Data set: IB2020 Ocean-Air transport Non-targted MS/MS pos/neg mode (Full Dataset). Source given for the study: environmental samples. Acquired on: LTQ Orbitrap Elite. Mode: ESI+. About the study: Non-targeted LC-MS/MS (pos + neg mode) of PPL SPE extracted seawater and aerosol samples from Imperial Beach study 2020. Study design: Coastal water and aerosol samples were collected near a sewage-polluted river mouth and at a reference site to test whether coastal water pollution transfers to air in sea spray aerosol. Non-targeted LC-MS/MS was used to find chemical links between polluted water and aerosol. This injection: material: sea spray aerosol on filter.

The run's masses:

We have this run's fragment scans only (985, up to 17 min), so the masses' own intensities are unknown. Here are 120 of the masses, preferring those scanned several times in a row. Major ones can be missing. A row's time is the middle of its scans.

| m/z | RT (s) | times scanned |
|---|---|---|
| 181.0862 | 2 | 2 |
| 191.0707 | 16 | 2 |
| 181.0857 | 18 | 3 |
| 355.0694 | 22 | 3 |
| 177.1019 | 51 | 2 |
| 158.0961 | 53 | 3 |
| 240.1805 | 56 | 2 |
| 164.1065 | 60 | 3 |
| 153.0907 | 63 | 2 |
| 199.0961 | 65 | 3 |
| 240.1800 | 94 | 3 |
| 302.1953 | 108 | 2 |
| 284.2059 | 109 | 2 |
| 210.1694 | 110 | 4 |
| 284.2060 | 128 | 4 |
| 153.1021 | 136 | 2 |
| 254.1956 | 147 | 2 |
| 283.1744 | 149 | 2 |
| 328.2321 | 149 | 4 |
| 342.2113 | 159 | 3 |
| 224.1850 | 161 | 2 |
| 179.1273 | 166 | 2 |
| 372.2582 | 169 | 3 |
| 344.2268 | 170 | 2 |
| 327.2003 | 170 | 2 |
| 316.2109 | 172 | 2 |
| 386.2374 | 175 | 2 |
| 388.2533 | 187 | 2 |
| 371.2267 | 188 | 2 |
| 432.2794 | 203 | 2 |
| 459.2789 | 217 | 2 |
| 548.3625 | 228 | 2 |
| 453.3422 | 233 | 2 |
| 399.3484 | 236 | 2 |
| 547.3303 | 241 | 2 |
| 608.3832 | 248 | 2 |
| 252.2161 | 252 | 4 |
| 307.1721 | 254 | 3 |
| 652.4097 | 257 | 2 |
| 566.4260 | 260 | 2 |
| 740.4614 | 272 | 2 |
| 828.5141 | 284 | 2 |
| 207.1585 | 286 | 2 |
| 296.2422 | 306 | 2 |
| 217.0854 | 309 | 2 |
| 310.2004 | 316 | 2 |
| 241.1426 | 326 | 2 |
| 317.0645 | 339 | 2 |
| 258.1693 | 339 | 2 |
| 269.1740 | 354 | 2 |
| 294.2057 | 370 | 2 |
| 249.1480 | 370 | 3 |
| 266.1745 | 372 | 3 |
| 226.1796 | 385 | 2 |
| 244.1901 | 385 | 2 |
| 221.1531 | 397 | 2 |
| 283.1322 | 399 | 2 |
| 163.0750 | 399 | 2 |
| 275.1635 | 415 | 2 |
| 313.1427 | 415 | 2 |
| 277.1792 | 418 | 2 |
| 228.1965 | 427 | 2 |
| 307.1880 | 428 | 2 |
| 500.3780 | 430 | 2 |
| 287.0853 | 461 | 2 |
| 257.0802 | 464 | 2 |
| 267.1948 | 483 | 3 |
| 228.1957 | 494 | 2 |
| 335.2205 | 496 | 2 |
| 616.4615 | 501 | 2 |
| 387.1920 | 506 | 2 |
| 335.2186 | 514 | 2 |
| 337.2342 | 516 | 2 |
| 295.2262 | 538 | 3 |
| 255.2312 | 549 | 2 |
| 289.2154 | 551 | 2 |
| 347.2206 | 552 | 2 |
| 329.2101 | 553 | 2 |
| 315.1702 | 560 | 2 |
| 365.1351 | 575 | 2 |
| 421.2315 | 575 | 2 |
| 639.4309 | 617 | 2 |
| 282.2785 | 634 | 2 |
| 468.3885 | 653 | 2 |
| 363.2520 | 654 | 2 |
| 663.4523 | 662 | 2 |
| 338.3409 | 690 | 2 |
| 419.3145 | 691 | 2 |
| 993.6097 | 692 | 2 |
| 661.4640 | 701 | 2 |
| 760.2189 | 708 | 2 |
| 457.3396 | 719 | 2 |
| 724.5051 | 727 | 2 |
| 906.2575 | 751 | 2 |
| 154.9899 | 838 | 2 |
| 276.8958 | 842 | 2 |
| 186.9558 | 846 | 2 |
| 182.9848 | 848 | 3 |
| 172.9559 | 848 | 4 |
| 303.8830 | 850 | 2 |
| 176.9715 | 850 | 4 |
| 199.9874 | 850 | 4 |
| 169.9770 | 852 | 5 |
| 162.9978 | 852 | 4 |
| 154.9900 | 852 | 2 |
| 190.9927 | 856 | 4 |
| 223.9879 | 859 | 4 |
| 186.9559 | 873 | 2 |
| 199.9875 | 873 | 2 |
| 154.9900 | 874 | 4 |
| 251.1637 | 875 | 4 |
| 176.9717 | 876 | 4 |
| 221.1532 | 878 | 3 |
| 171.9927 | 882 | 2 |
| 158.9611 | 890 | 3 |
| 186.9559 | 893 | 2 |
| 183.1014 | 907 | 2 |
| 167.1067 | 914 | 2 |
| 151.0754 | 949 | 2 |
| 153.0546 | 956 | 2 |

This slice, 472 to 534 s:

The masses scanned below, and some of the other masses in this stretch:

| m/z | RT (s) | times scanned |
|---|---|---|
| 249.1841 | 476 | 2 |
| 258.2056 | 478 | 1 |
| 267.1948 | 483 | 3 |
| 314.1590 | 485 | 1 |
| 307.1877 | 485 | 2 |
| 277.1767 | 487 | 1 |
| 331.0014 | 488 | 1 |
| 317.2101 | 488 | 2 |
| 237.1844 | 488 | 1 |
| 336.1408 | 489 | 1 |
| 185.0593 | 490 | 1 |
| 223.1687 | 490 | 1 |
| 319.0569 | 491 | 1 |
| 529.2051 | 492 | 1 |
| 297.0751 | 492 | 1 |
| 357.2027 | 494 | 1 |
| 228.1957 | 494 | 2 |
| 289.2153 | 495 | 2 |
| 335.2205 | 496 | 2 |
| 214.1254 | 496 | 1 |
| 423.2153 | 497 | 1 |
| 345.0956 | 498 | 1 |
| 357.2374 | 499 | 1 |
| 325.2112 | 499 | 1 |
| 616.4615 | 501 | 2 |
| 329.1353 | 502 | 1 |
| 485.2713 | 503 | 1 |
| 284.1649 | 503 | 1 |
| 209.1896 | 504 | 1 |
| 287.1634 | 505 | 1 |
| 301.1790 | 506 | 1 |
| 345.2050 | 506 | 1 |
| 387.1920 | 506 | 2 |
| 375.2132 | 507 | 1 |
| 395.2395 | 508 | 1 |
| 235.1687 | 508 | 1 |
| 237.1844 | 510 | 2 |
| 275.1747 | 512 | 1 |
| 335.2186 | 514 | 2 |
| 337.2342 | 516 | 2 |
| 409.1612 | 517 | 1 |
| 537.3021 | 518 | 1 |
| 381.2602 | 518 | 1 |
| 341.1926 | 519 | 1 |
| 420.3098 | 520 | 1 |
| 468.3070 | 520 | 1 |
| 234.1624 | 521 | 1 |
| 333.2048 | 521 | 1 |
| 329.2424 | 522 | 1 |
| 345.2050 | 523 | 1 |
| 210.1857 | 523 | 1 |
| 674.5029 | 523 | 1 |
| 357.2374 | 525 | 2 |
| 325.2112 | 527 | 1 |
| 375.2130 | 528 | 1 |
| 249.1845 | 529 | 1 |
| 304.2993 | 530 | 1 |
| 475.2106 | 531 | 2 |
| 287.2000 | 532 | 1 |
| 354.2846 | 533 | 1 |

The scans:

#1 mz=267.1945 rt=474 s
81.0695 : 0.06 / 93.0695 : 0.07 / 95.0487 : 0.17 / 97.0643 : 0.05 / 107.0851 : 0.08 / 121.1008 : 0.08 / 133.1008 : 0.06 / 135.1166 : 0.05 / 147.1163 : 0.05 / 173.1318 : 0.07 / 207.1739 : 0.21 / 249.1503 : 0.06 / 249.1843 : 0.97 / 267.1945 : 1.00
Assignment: Ion C16H27O3+, likely [M+H]+ of C16H26O3; structure open. Confidence 0.92.
Possible structures for C16H26O3 [M+H]+ (probability):
- 9-(5-propylfuran-2-yl)nonanoic acid, CCCc1ccc(CCCCCCCCC(=O)O)o1 0.08
- 3,4-Dimethyl-5-propyl-2-furanheptanoic acid, CCCc1oc(CCCCCCC(=O)O)c(C)c1C 0.05
- none of these 0.87
Peak formulas, by exact mass:
- 81.0695: C6H9+
- 93.0695: C7H9+
- 95.0487: C6H7O+
- 97.0643: C6H9O+
- 107.0851: C8H11+
- 121.1008: C9H13+
- 133.1008: C10H13+
- 135.1166: C10H15+
- 147.1163: C11H15+
- 173.1318: C13H17+
- 207.1739: C14H23O+ (C2H4O2 lost)
- 249.1843: C16H25O2+ (H2O lost)
- 267.1945: C16H27O3+ precursor

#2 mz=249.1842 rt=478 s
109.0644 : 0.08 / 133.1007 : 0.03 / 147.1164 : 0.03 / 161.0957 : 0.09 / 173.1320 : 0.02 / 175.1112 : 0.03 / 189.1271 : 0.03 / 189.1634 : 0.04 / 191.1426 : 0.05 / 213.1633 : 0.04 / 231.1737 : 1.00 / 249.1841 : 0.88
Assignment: The ion is C16H25O2+. Confidence 1.00.
Peak formulas, by exact mass:
- 109.0644: C7H9O+
- 161.0957: C11H13O+ (C5H12O lost)
- 189.1634: C14H21+ (C2H4O2 lost)
- 191.1426: C13H19O+ (C3H6O lost)
- 231.1737: C16H23O+ (H2O lost)
- 249.1841: C16H25O2+ precursor

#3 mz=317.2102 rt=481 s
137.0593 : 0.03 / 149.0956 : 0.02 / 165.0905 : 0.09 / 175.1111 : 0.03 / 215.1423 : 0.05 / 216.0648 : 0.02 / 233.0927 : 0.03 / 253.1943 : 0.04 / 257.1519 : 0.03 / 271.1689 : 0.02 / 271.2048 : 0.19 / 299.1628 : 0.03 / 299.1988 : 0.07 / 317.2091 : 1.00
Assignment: The ion is C20H29O3+. Confidence 1.00. Class: Prenol lipids.
Peak formulas, by exact mass:
- 137.0593: C8H9O2+
- 149.0956: C10H13O+
- 165.0905: C10H13O2+
- 175.1111: C12H15O+
- 215.1423: C15H19O+
- 253.1943: C19H25+ (CH2O2 + H2O lost)
- 271.1689: C18H23O2+ (C2H6O lost)
- 271.2048: C19H27O+ (CH2O2 lost)
- 299.1988: C20H27O2+ (H2O lost)
- 317.2091: C20H29O3+ precursor

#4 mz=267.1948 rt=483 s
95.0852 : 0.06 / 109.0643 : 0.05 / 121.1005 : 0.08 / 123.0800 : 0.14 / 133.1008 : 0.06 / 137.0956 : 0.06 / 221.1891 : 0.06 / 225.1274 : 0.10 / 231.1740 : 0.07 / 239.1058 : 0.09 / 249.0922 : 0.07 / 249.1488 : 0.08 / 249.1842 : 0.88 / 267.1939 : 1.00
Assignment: The ion is C16H27O3+. Confidence 1.00.
Peak formulas, by exact mass:
- 95.0852: C7H11+
- 109.0643: C7H9O+
- 121.1005: C9H13+
- 123.0800: C8H11O+
- 133.1008: C10H13+
- 137.0956: C9H13O+
- 221.1891: C15H25O+ (CH2O2 lost)
- 231.1740: C16H23O+ (2 H2O lost)
- 249.1842: C16H25O2+ (H2O lost)
- 267.1939: C16H27O3+ precursor

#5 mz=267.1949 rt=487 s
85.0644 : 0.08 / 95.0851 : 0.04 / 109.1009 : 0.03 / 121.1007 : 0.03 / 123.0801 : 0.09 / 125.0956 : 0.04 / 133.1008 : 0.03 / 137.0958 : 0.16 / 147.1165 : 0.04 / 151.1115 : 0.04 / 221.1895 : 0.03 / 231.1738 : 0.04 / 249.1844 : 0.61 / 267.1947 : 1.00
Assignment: Level 3: related to FA 18:2;O, with -C2H6 (-30.0470 Da). Likely C16H26O3, observed as [M+H]+. Treat the relationship as a lead only.
Peak formulas, by exact mass:
- 95.0851: C7H11+
- 109.1009: C8H13+
- 121.1007: C9H13+
- 123.0801: C8H11O+
- 133.1008: C10H13+
- 137.0958: C9H13O+
- 147.1165: C11H15+
- 151.1115: C10H15O+
- 221.1895: C15H25O+ (CH2O2 lost)
- 231.1738: C16H23O+ (2 H2O lost)
- 249.1844: C16H25O2+ (H2O lost)
- 267.1947: C16H27O3+ precursor

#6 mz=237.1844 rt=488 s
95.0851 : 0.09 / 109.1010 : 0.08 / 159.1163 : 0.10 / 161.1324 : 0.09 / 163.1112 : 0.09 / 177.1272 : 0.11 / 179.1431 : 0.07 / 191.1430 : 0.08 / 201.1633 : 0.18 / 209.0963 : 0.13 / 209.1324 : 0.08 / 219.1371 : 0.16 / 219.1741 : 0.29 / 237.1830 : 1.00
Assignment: Ion C15H25O2+, likely [M+H]+ of C15H24O2; structure open. Confidence 0.92.
Peak formulas, by exact mass:
- 95.0851: C7H11+
- 109.1010: C8H13+
- 159.1163: C12H15+
- 161.1324: C12H17+ (C3H8O2 lost)
- 163.1112: C11H15O+ (C4H10O lost)
- 177.1272: C12H17O+ (C3H8O lost)
- 179.1431: C12H19O+ (C3H6O lost)
- 191.1430: C13H19O+ (C2H6O lost)
- 201.1633: C15H21+ (2 H2O lost)
- 219.1741: C15H23O+ (H2O lost)
- 237.1830: C15H25O2+ precursor

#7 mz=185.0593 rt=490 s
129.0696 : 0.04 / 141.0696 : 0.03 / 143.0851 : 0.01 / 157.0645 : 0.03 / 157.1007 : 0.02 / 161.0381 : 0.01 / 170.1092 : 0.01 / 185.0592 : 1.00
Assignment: The ion is C12H9O2+. Confidence 1.00.
Peak formulas, by exact mass:
- 129.0696: C10H9+ (C2O2 lost)
- 141.0696: C11H9+ (CO2 lost)
- 157.0645: C11H9O+ (CO lost)
- 185.0592: C12H9O2+ precursor

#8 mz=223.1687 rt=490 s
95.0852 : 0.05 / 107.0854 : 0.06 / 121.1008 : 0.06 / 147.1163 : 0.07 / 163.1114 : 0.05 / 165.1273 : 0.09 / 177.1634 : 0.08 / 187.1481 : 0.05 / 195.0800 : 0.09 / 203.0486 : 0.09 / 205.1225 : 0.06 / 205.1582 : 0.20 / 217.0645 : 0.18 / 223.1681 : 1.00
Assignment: The ion is C14H23O2+. Confidence 0.99.
Possible structures for C14H22O2 [M+H]+ (probability):
- Kobusone, CC1(C)CC2C(=O)CCC3OC3(C)CCC21 0.32
- CC1CCC(O)(C(C)C)C2=CC(=O)CCC21 0.20
- C=C(C)C1CCC2(C)CCC(=O)CC2(O)C1 0.06
- none of these 0.42
Peak formulas, by exact mass:
- 95.0852: C7H11+
- 107.0854: C8H11+
- 121.1008: C9H13+
- 147.1163: C11H15+ (C3H8O2 lost)
- 163.1114: C11H15O+ (C3H8O lost)
- 165.1273: C11H17O+ (C3H6O lost)
- 177.1634: C13H21+ (CH2O2 lost)
- 187.1481: C14H19+ (2 H2O lost)
- 205.1582: C14H21O+ (H2O lost)
- 223.1681: C14H23O2+ precursor

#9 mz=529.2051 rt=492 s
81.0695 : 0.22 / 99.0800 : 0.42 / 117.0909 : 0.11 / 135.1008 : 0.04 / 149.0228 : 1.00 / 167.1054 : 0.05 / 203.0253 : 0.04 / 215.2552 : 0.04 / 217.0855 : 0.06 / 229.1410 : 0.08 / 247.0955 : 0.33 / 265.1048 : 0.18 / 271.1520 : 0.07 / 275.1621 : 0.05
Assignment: By mass alone: 117.0909 C6H13O2+, 99.0800 C6H11O+, 81.0695 C6H9+. No formula scored well. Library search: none.

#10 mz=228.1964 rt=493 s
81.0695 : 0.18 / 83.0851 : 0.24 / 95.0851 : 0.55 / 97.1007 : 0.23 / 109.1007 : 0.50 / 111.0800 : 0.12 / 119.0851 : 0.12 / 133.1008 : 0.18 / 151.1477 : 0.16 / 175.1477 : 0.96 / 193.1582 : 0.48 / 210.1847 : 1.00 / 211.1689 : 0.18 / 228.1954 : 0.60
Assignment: Losses from the precursor: NH3 to 211.1689. By mass alone: 151.1477 C11H19+, 111.0800 C7H11O+, 109.1007 C8H13+, 97.1007 C7H13+, 95.0851 C7H11+, 83.0851 C6H11+, 81.0695 C6H9+. No formula scored well. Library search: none.

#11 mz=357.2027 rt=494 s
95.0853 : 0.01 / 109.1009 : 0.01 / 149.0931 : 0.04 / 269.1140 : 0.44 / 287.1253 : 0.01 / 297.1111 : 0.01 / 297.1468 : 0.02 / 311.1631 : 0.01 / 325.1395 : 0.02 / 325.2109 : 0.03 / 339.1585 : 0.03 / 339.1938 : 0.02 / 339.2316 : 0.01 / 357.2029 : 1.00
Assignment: Ion C20H30NaO4+, likely [M+Na]+ of C20H30O4; structure open. Confidence 0.91.
Peak formulas, by exact mass:
- 149.0931: C8H14NaO+
- 269.1140: C15H18NaO3+ (C5H12O lost)
- 357.2029: C20H30NaO4+ precursor

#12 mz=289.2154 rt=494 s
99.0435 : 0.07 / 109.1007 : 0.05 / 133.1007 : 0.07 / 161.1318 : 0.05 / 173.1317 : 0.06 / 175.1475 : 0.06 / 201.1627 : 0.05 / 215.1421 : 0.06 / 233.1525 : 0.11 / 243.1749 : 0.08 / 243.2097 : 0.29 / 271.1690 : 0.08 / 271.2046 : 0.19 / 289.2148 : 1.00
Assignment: The ion is C19H29O2+. Confidence 1.00.
Peak formulas, by exact mass:
- 99.0435: C5H7O2+
- 109.1007: C8H13+
- 133.1007: C10H13+
- 161.1318: C12H17+
- 173.1317: C13H17+
- 175.1475: C13H19+
- 201.1627: C15H21+ (C4H8O2 lost)
- 215.1421: C15H19O+ (C4H10O lost)
- 233.1525: C15H21O2+ (C4H8 lost)
- 243.2097: C18H27+ (CH2O2 lost)
- 271.2046: C19H27O+ (H2O lost)
- 289.2148: C19H29O2+ precursor

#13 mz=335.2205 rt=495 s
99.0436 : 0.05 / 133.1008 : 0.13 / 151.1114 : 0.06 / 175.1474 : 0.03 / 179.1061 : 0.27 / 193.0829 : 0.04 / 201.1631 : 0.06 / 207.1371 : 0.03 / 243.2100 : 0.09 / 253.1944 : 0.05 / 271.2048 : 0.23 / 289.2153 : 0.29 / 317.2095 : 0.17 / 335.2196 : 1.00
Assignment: Appears at about the same time as scan 11, and the two masses fit one molecule, C20H30O4, as [M+Na]+ there and [M+H]+ here. That would make the ion C20H31O4+.
Peak formulas, by exact mass:
- 99.0436: C5H7O2+
- 133.1008: C10H13+
- 151.1114: C10H15O+
- 175.1474: C13H19+
- 179.1061: C11H15O2+
- 201.1631: C15H21+
- 207.1371: C13H19O2+
- 243.2100: C18H27+ (C2H4O4 lost)
- 253.1944: C19H25+
- 271.2048: C19H27O+ (CH2O2 + H2O lost)
- 289.2153: C19H29O2+ (CH2O2 lost)
- 317.2095: C20H29O3+ (H2O lost)
- 335.2196: C20H31O4+ precursor

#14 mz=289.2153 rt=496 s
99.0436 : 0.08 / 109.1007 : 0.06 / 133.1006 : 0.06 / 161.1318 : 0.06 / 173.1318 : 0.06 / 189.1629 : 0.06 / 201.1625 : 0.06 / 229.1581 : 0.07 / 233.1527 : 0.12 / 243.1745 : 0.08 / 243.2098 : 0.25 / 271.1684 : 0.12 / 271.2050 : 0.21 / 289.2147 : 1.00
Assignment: The ion is C19H29O2+. Confidence 1.00.
Peak formulas, by exact mass:
- 99.0436: C5H7O2+
- 109.1007: C8H13+
- 133.1006: C10H13+
- 161.1318: C12H17+
- 173.1318: C13H17+
- 189.1629: C14H21+
- 201.1625: C15H21+ (C4H8O2 lost)
- 229.1581: C16H21O+ (C3H8O lost)
- 233.1527: C15H21O2+ (C4H8 lost)
- 243.1745: C17H23O+ (C2H6O lost)
- 243.2098: C18H27+ (CH2O2 lost)
- 271.2050: C19H27O+ (H2O lost)
- 289.2147: C19H29O2+ precursor

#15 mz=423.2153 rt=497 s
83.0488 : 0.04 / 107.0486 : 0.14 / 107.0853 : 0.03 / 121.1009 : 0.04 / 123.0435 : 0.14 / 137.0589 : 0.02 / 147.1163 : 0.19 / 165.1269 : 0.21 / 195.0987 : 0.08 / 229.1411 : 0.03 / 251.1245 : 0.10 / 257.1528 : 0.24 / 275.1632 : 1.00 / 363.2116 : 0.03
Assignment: Tentative composition C26H31O5+. Confidence 0.63.
Peak formulas, by exact mass:
- 83.0488: C5H7O+
- 107.0486: C7H7O+
- 121.1009: C9H13+
- 123.0435: C7H7O2+
- 147.1163: C11H15+
- 165.1269: C11H17O+
- 257.1528: C17H21O2+
- 275.1632: C17H23O3+

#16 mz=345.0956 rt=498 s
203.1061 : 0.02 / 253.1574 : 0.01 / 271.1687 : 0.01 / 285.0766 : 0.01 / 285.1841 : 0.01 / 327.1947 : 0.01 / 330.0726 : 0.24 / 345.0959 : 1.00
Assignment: Ion C18H17O7+, likely [M+H]+ of C18H16O7; structure open. Confidence 0.97. Class: Flavonoids.
Possible structures for C18H16O7 [M+H]+ (probability):
- Eupatilin, COc1ccc(-c2cc(=O)c3c(O)c(OC)c(O)cc3o2)cc1OC 0.13
- Ayanin, COc1cc(O)c2c(=O)c(OC)c(-c3ccc(OC)c(O)c3)oc2c1 0.07
- Cirsilineol, COc1cc(-c2cc(=O)c3c(O)c(OC)c(OC)cc3o2)ccc1O 0.07
- Pachypodol, COc1cc(O)c2c(=O)c(OC)c(-c3ccc(O)c(OC)c3)oc2c1 0.05
- santin, COc1ccc(-c2oc3cc(O)c(OC)c(O)c3c(=O)c2OC)cc1 0.03
- none of these 0.65
Peak formulas, by exact mass:
- 330.0726: C17H14O7+•
- 345.0959: C18H17O7+ precursor

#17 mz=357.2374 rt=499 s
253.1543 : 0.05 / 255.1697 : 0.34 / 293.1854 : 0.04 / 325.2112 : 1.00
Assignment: The ion is C18H33N2O5+. Confidence 0.97.
Peak formulas, by exact mass:
- 253.1543: C13H21N2O3+
- 255.1697: C13H23N2O3+
- 325.2112: C17H29N2O4+ (CH4O lost)

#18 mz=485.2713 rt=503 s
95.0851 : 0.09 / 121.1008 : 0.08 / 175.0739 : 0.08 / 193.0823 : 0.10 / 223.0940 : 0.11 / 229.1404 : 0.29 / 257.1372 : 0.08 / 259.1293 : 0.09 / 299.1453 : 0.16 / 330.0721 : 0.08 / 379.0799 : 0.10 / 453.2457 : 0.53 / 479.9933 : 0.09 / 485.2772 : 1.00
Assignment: Losses from the precursor: CH4O to 453.2457. By mass alone: 121.1008 C9H13+, 95.0851 C7H11+. No formula scored well. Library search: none.

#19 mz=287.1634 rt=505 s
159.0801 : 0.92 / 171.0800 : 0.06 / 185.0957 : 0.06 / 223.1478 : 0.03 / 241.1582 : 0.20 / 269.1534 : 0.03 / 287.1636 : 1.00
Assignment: The ion is C18H23O3+. Confidence 1.00. Class: Prenol lipids.
Peak formulas, by exact mass:
- 159.0801: C11H11O+
- 171.0800: C12H11O+
- 185.0957: C13H13O+
- 241.1582: C17H21O+ (CH2O2 lost)
- 287.1636: C18H23O3+ precursor

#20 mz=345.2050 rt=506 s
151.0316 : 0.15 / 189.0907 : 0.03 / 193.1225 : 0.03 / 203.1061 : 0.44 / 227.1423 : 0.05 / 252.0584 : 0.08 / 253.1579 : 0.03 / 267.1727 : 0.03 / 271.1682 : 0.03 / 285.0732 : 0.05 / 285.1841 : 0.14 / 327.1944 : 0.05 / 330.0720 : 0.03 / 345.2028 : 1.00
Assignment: Losses from the precursor: H2O to 327.1944, C2H4O2 to 285.1841. No formula scored well. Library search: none.

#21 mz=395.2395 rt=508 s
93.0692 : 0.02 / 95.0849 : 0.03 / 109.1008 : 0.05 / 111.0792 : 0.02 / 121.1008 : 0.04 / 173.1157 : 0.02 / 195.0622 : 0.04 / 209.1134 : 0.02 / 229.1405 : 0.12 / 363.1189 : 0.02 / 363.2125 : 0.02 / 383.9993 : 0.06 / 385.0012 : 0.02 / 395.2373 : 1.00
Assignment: Tentative composition C20H36NaO6+. Confidence 0.72.
Peak formulas, by exact mass:
- 93.0692: C7H9+
- 95.0849: C7H11+
- 109.1008: C8H13+
- 111.0792: C7H11O+
- 121.1008: C9H13+
- 195.0622: C8H12NaO4+
- 209.1134: C10H18NaO3+
- 229.1405: C10H22NaO4+
- 363.2125: C19H32NaO5+ (CH4O lost)
- 395.2373: C20H36NaO6+ precursor

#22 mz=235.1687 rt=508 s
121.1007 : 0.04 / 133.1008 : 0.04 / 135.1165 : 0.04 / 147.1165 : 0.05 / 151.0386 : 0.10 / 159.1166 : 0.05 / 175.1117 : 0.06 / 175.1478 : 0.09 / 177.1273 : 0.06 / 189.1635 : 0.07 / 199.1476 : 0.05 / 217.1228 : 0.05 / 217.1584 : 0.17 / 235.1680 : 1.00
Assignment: The ion is C15H23O2+. Confidence 1.00.
Peak formulas, by exact mass:
- 121.1007: C9H13+
- 133.1008: C10H13+
- 135.1165: C10H15+
- 147.1165: C11H15+ (C4H8O2 lost)
- 159.1166: C12H15+ (C3H8O2 lost)
- 175.1117: C12H15O+ (C3H8O lost)
- 175.1478: C13H19+ (C2H4O2 lost)
- 177.1273: C12H17O+ (C3H6O lost)
- 189.1635: C14H21+ (CH2O2 lost)
- 199.1476: C15H19+ (2 H2O lost)
- 217.1584: C15H21O+ (H2O lost)
- 235.1680: C15H23O2+ precursor

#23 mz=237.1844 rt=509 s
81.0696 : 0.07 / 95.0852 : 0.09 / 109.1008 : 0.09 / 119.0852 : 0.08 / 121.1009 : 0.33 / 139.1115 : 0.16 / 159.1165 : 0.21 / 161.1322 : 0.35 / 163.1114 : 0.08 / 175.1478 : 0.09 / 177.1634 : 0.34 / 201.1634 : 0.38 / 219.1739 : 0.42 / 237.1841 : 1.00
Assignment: The ion is C15H25O2+. Confidence 1.00.
Peak formulas, by exact mass:
- 81.0696: C6H9+
- 95.0852: C7H11+
- 109.1008: C8H13+
- 119.0852: C9H11+
- 121.1009: C9H13+
- 139.1115: C9H15O+ (C6H10O lost)
- 159.1165: C12H15+
- 161.1322: C12H17+ (C3H8O2 lost)
- 163.1114: C11H15O+ (C4H10O lost)
- 175.1478: C13H19+ (C2H6O2 lost)
- 177.1634: C13H21+ (C2H4O2 lost)
- 201.1634: C15H21+ (2 H2O lost)
- 219.1739: C15H23O+ (H2O lost)
- 237.1841: C15H25O2+ precursor

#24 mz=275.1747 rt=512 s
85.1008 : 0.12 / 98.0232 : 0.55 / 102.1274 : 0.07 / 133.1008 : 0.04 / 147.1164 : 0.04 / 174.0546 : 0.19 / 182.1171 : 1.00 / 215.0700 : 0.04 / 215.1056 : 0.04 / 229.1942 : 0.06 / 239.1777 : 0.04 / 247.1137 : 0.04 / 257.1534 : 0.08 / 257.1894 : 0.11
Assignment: Ion C16H23N2O2+, likely [M+H]+ of C16H22N2O2; structure open. Confidence 0.94. Class: Benzene and substituted derivatives.
Peak formulas, by exact mass:
- 85.1008: C6H13+
- 98.0232: C4H4NO2+
- 102.1274: C6H16N+
- 174.0546: C10H8NO2+
- 182.1171: C10H16NO2+ (C6H7N lost)
- 215.1056: C14H15O2+ (C2H8N2 lost)

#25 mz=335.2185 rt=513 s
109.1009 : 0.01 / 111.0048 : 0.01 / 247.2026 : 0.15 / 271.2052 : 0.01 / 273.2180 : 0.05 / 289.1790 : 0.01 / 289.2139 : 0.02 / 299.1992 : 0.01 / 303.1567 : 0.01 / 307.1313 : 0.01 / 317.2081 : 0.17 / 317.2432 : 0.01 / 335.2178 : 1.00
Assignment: Ion C18H32NaO4+, likely [M+Na]+ of C18H32O4; structure open. Confidence 0.98.
Peak formulas, by exact mass:
- 109.1009: C8H13+
- 247.2026: C15H28NaO+ (C3H4O3 lost)
- 273.2180: C17H30NaO+ (CH2O3 lost)
- 289.2139: C17H30NaO2+ (CH2O2 lost)
- 317.2081: C18H30NaO3+ (H2O lost)
- 335.2178: C18H32NaO4+ precursor

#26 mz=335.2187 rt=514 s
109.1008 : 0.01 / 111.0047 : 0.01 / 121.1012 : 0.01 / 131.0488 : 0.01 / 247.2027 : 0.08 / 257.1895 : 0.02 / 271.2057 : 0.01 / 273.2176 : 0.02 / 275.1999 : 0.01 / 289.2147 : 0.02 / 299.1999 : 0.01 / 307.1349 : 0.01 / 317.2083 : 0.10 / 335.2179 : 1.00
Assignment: Ion C18H32NaO4+, likely [M+Na]+ of C18H32O4; structure open. Confidence 0.93.
Peak formulas, by exact mass:
- 109.1008: C8H13+
- 111.0047: C3H4NaO3+
- 121.1012: C9H13+
- 131.0488: C9H7O+
- 247.2027: C15H28NaO+ (C3H4O3 lost)
- 257.1895: C18H25O+
- 273.2176: C17H30NaO+ (CH2O3 lost)
- 275.1999: C18H27O2+
- 317.2083: C18H30NaO3+ (H2O lost)
- 335.2179: C18H32NaO4+ precursor

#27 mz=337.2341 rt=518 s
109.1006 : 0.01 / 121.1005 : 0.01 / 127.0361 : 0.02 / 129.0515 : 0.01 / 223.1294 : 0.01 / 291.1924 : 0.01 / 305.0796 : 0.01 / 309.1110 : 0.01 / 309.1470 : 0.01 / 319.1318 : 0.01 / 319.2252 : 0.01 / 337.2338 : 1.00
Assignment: The ion is C18H34NaO4+. Confidence 0.90.
Peak formulas, by exact mass:
- 109.1006: C8H13+
- 121.1005: C9H13+
- 127.0361: C4H8NaO3+
- 129.0515: C4H10NaO3+
- 223.1294: C11H20NaO3+
- 291.1924: C16H28NaO3+ (C2H6O lost)
- 337.2338: C18H34NaO4+ precursor

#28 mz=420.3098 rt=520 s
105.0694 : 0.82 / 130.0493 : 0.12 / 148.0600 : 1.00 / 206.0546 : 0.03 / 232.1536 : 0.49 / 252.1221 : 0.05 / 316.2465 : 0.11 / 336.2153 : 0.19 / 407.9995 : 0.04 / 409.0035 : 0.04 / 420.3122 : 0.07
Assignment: Ion C25H42NO4+, likely [M+H]+ of C25H41NO4; structure open. Confidence 0.77. Class: Carboxylic acids and derivatives.
Peak formulas, by exact mass:
- 105.0694: C8H9+
- 130.0493: C5H8NO3+
- 148.0600: C5H10NO4+
- 232.1536: C11H22NO4+
- 252.1221: C13H18NO4+
- 316.2465: C17H34NO4+
- 336.2153: C19H30NO4+ (C6H12 lost)
- 420.3122: C25H42NO4+ precursor

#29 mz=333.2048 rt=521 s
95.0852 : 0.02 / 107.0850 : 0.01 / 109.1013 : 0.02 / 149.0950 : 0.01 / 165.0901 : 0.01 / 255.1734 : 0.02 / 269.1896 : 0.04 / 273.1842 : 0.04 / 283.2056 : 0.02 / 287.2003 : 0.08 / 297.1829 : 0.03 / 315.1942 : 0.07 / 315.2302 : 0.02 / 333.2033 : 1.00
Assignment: The ion is C20H29O4+. Confidence 1.00.
Peak formulas, by exact mass:
- 95.0852: C7H11+
- 107.0850: C8H11+
- 109.1013: C8H13+
- 149.0950: C10H13O+
- 165.0901: C10H13O2+
- 255.1734: C18H23O+ (C2H6O3 lost)
- 269.1896: C19H25O+ (CH2O2 + H2O lost)
- 273.1842: C18H25O2+ (C2H4O2 lost)
- 287.2003: C19H27O2+ (CH2O2 lost)
- 315.1942: C20H27O3+ (H2O lost)
- 333.2033: C20H29O4+ precursor

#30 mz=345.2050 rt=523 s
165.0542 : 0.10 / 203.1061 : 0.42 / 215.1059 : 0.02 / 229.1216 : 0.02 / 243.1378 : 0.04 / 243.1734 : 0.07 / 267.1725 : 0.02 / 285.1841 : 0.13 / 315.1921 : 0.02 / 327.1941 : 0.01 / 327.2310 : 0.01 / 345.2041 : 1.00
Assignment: Ion C21H29O4+, likely [M+H]+ of C21H28O4; structure open. Confidence 0.86. Class: Prenol lipids.
Possible structures for C21H28O4 [M+H]+ (probability):
- COC(=O)C1(C)CCCC2(C)c3ccc(C(C)C)cc3OC(=O)CC12 0.07
- COC(=O)C1(C)CCCC2(C)c3cc(O)c(C(C)C)cc3C(=O)CC12 0.04
- COC(=O)C1(C)CCCC2(C)C3=C(CCC12)C(C(C)C)=CC(=O)C3=O 0.03
- Methyl 15-hydroxy-7-oxodehydroabietate, COC(=O)C1(C)CCCC2(C)c3ccc(C(C)(C)O)cc3C(=O)CC12 0.03
- none of these 0.83
Peak formulas, by exact mass:
- 165.0542: C9H9O3+
- 203.1061: C13H15O2+
- 215.1059: C14H15O2+
- 243.1378: C16H19O2+
- 243.1734: C17H23O+
- 285.1841: C19H25O2+ (C2H4O2 lost)
- 345.2041: C21H29O4+ precursor

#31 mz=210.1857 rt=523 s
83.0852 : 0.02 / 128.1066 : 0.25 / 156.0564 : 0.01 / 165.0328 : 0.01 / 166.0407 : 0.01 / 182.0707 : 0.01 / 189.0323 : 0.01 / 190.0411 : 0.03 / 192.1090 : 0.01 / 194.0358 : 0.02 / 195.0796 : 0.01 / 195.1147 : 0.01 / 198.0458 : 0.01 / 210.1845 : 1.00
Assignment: By mass alone: 128.1066 C7H14NO+, 83.0852 C6H11+. No formula scored well. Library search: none.

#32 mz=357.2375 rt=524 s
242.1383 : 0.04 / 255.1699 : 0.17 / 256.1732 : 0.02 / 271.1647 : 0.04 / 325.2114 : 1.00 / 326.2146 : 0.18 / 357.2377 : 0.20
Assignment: The ion is C18H33N2O5+. Confidence 0.97.
Peak formulas, by exact mass:
- 255.1699: C13H23N2O3+
- 325.2114: C17H29N2O4+ (CH4O lost)
- 357.2377: C18H33N2O5+ precursor

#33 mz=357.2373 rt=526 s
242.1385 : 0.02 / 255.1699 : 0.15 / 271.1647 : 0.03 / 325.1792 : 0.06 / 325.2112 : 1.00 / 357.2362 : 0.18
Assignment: The ion is C18H33N2O5+. Confidence 0.97.
Peak formulas, by exact mass:
- 255.1699: C13H23N2O3+
- 325.2112: C17H29N2O4+ (CH4O lost)
- 357.2362: C18H33N2O5+ precursor

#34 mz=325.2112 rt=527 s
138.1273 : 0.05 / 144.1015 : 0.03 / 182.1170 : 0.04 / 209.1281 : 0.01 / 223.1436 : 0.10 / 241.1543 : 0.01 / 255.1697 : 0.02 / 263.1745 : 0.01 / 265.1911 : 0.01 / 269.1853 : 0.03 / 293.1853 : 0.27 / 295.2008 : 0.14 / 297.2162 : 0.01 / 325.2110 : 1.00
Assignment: The ion is C17H29N2O4+. Confidence 0.99.
Peak formulas, by exact mass:
- 138.1273: C9H16N+
- 144.1015: C7H14NO2+
- 182.1170: C10H16NO2+
- 209.1281: C11H17N2O2+
- 223.1436: C12H19N2O2+
- 255.1697: C13H23N2O3+ (C4H6O lost)
- 263.1745: C15H23N2O2+ (C2H6O2 lost)
- 269.1853: C14H25N2O3+ (C3H4O lost)
- 293.1853: C16H25N2O3+ (CH4O lost)
- 295.2008: C16H27N2O3+ (CH2O lost)
- 325.2110: C17H29N2O4+ precursor

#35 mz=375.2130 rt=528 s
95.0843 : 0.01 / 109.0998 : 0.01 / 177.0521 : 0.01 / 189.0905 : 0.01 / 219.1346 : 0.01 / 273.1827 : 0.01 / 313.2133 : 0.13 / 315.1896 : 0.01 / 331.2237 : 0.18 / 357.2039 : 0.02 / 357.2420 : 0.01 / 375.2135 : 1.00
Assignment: Ion C20H32NaO5+, likely [M+Na]+ of C20H32O5; structure open. Confidence 0.96.
Possible structures for C20H32O5 [M+Na]+ (probability):
- Neorustmicin D, CCC1OC(=O)C(C)C(O)C(=O)CC(C)=CC(C)C(O)C(C)=CC1C 0.16
- Narbonolide, CCC1OC(=O)C(C)C(=O)C(C)C(O)C(C)CC(C)C(=O)C=CC1C 0.08
- Neorustmicin C, CCC1OC(=O)C(C)C(O)C(C)=CC(=O)CC(C)C(O)C(C)=CC1C 0.07
- none of these 0.69
Peak formulas, by exact mass:
- 273.1827: C16H26NaO2+
- 313.2133: C19H30NaO2+ (CH2O3 lost)
- 331.2237: C19H32NaO3+ (CO2 lost)
- 375.2135: C20H32NaO5+ precursor

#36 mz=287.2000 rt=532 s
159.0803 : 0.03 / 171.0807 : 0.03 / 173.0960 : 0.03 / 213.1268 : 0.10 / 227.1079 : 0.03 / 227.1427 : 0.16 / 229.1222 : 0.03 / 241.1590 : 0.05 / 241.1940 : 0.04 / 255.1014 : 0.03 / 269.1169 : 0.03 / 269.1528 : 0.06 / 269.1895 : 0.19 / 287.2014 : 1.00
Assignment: The ion is C19H27O2+. Confidence 1.00.
Peak formulas, by exact mass:
- 159.0803: C11H11O+
- 171.0807: C12H11O+
- 173.0960: C12H13O+
- 213.1268: C15H17O+ (C4H10O lost)
- 227.1427: C16H19O+ (C3H8O lost)
- 229.1222: C15H17O2+ (C4H10 lost)
- 241.1590: C17H21O+ (C2H6O lost)
- 241.1940: C18H25+ (CH2O2 lost)
- 269.1895: C19H25O+ (H2O lost)
- 287.2014: C19H27O2+ precursor

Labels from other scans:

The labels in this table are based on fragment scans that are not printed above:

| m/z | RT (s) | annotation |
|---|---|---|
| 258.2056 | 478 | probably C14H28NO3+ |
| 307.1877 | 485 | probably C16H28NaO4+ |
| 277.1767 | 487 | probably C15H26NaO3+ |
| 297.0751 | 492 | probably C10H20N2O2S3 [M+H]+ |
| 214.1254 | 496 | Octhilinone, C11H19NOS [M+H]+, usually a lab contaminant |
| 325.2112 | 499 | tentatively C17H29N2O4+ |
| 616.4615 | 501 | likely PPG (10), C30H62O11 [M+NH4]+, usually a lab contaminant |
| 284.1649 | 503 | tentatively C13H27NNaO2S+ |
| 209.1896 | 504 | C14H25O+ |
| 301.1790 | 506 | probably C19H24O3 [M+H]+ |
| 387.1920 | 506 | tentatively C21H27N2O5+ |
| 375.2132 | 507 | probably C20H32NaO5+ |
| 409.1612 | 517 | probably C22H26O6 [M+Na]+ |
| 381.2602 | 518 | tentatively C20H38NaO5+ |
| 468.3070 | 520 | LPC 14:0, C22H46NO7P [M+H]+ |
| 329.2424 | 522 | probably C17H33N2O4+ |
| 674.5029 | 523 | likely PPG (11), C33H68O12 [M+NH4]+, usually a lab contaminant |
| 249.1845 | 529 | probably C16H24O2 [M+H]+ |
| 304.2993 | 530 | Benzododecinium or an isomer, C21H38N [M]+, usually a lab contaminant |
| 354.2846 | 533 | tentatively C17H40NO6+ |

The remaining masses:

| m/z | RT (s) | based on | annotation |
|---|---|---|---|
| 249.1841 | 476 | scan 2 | C16H25O2+ |
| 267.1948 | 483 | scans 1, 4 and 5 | probably C16H26O3 [M+H]+ |
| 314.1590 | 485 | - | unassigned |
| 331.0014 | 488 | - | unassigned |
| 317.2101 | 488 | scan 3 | C20H29O3+ |
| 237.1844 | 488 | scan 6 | probably C15H24O2 [M+H]+ |
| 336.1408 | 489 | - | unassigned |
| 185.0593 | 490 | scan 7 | C12H9O2+ |
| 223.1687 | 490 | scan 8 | C14H23O2+ |
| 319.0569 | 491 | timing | probably [M+Na]+ of the molecule that gives 297.0751 (C10H20N2O2S3) |
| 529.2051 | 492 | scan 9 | unassigned |
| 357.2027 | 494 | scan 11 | probably C20H30O4 [M+Na]+ |
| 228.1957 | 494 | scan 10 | unassigned |
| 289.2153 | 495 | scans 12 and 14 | C19H29O2+ |
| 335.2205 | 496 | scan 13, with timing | probably [M+H]+ of the molecule that gives 357.2027 (C20H30O4) |
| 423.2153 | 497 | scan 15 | tentatively C26H31O5+ |
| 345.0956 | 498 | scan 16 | probably C18H16O7 [M+H]+ |
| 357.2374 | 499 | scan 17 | C18H33N2O5+ |
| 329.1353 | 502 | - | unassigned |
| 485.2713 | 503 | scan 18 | unassigned |
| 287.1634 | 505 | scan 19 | C18H23O3+ |
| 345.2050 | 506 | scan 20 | unassigned |
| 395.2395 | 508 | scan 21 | tentatively C20H36NaO6+ |
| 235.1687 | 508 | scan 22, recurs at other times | C15H23O2+ (perhaps background, or a peak's tail) |
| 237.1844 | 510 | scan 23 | C15H25O2+ |
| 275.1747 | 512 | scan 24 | probably C16H22N2O2 [M+H]+ |
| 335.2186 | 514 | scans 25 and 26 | probably C18H32O4 [M+Na]+ |
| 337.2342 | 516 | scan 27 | C18H34NaO4+ |
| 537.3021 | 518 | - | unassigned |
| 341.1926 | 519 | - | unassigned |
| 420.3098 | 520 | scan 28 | probably C25H41NO4 [M+H]+ |
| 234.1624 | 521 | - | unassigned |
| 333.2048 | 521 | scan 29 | C20H29O4+ |
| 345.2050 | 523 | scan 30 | probably C21H28O4 [M+H]+ |
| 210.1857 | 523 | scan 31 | unassigned |
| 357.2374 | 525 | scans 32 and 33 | C18H33N2O5+ |
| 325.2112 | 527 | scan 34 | C17H29N2O4+ |
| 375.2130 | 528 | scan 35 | probably C20H32O5 [M+Na]+ |
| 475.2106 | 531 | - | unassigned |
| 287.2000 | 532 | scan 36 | C19H27O2+ |

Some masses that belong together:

- At 492 s, 2 masses probably come from one molecule, C10H20N2O2S3: 297.0751 [M+H]+ and 319.0569 [M+Na]+.
- At 494 s, 2 masses probably come from one molecule, C20H30O4: 357.2027 [M+Na]+ and 335.2205 [M+H]+.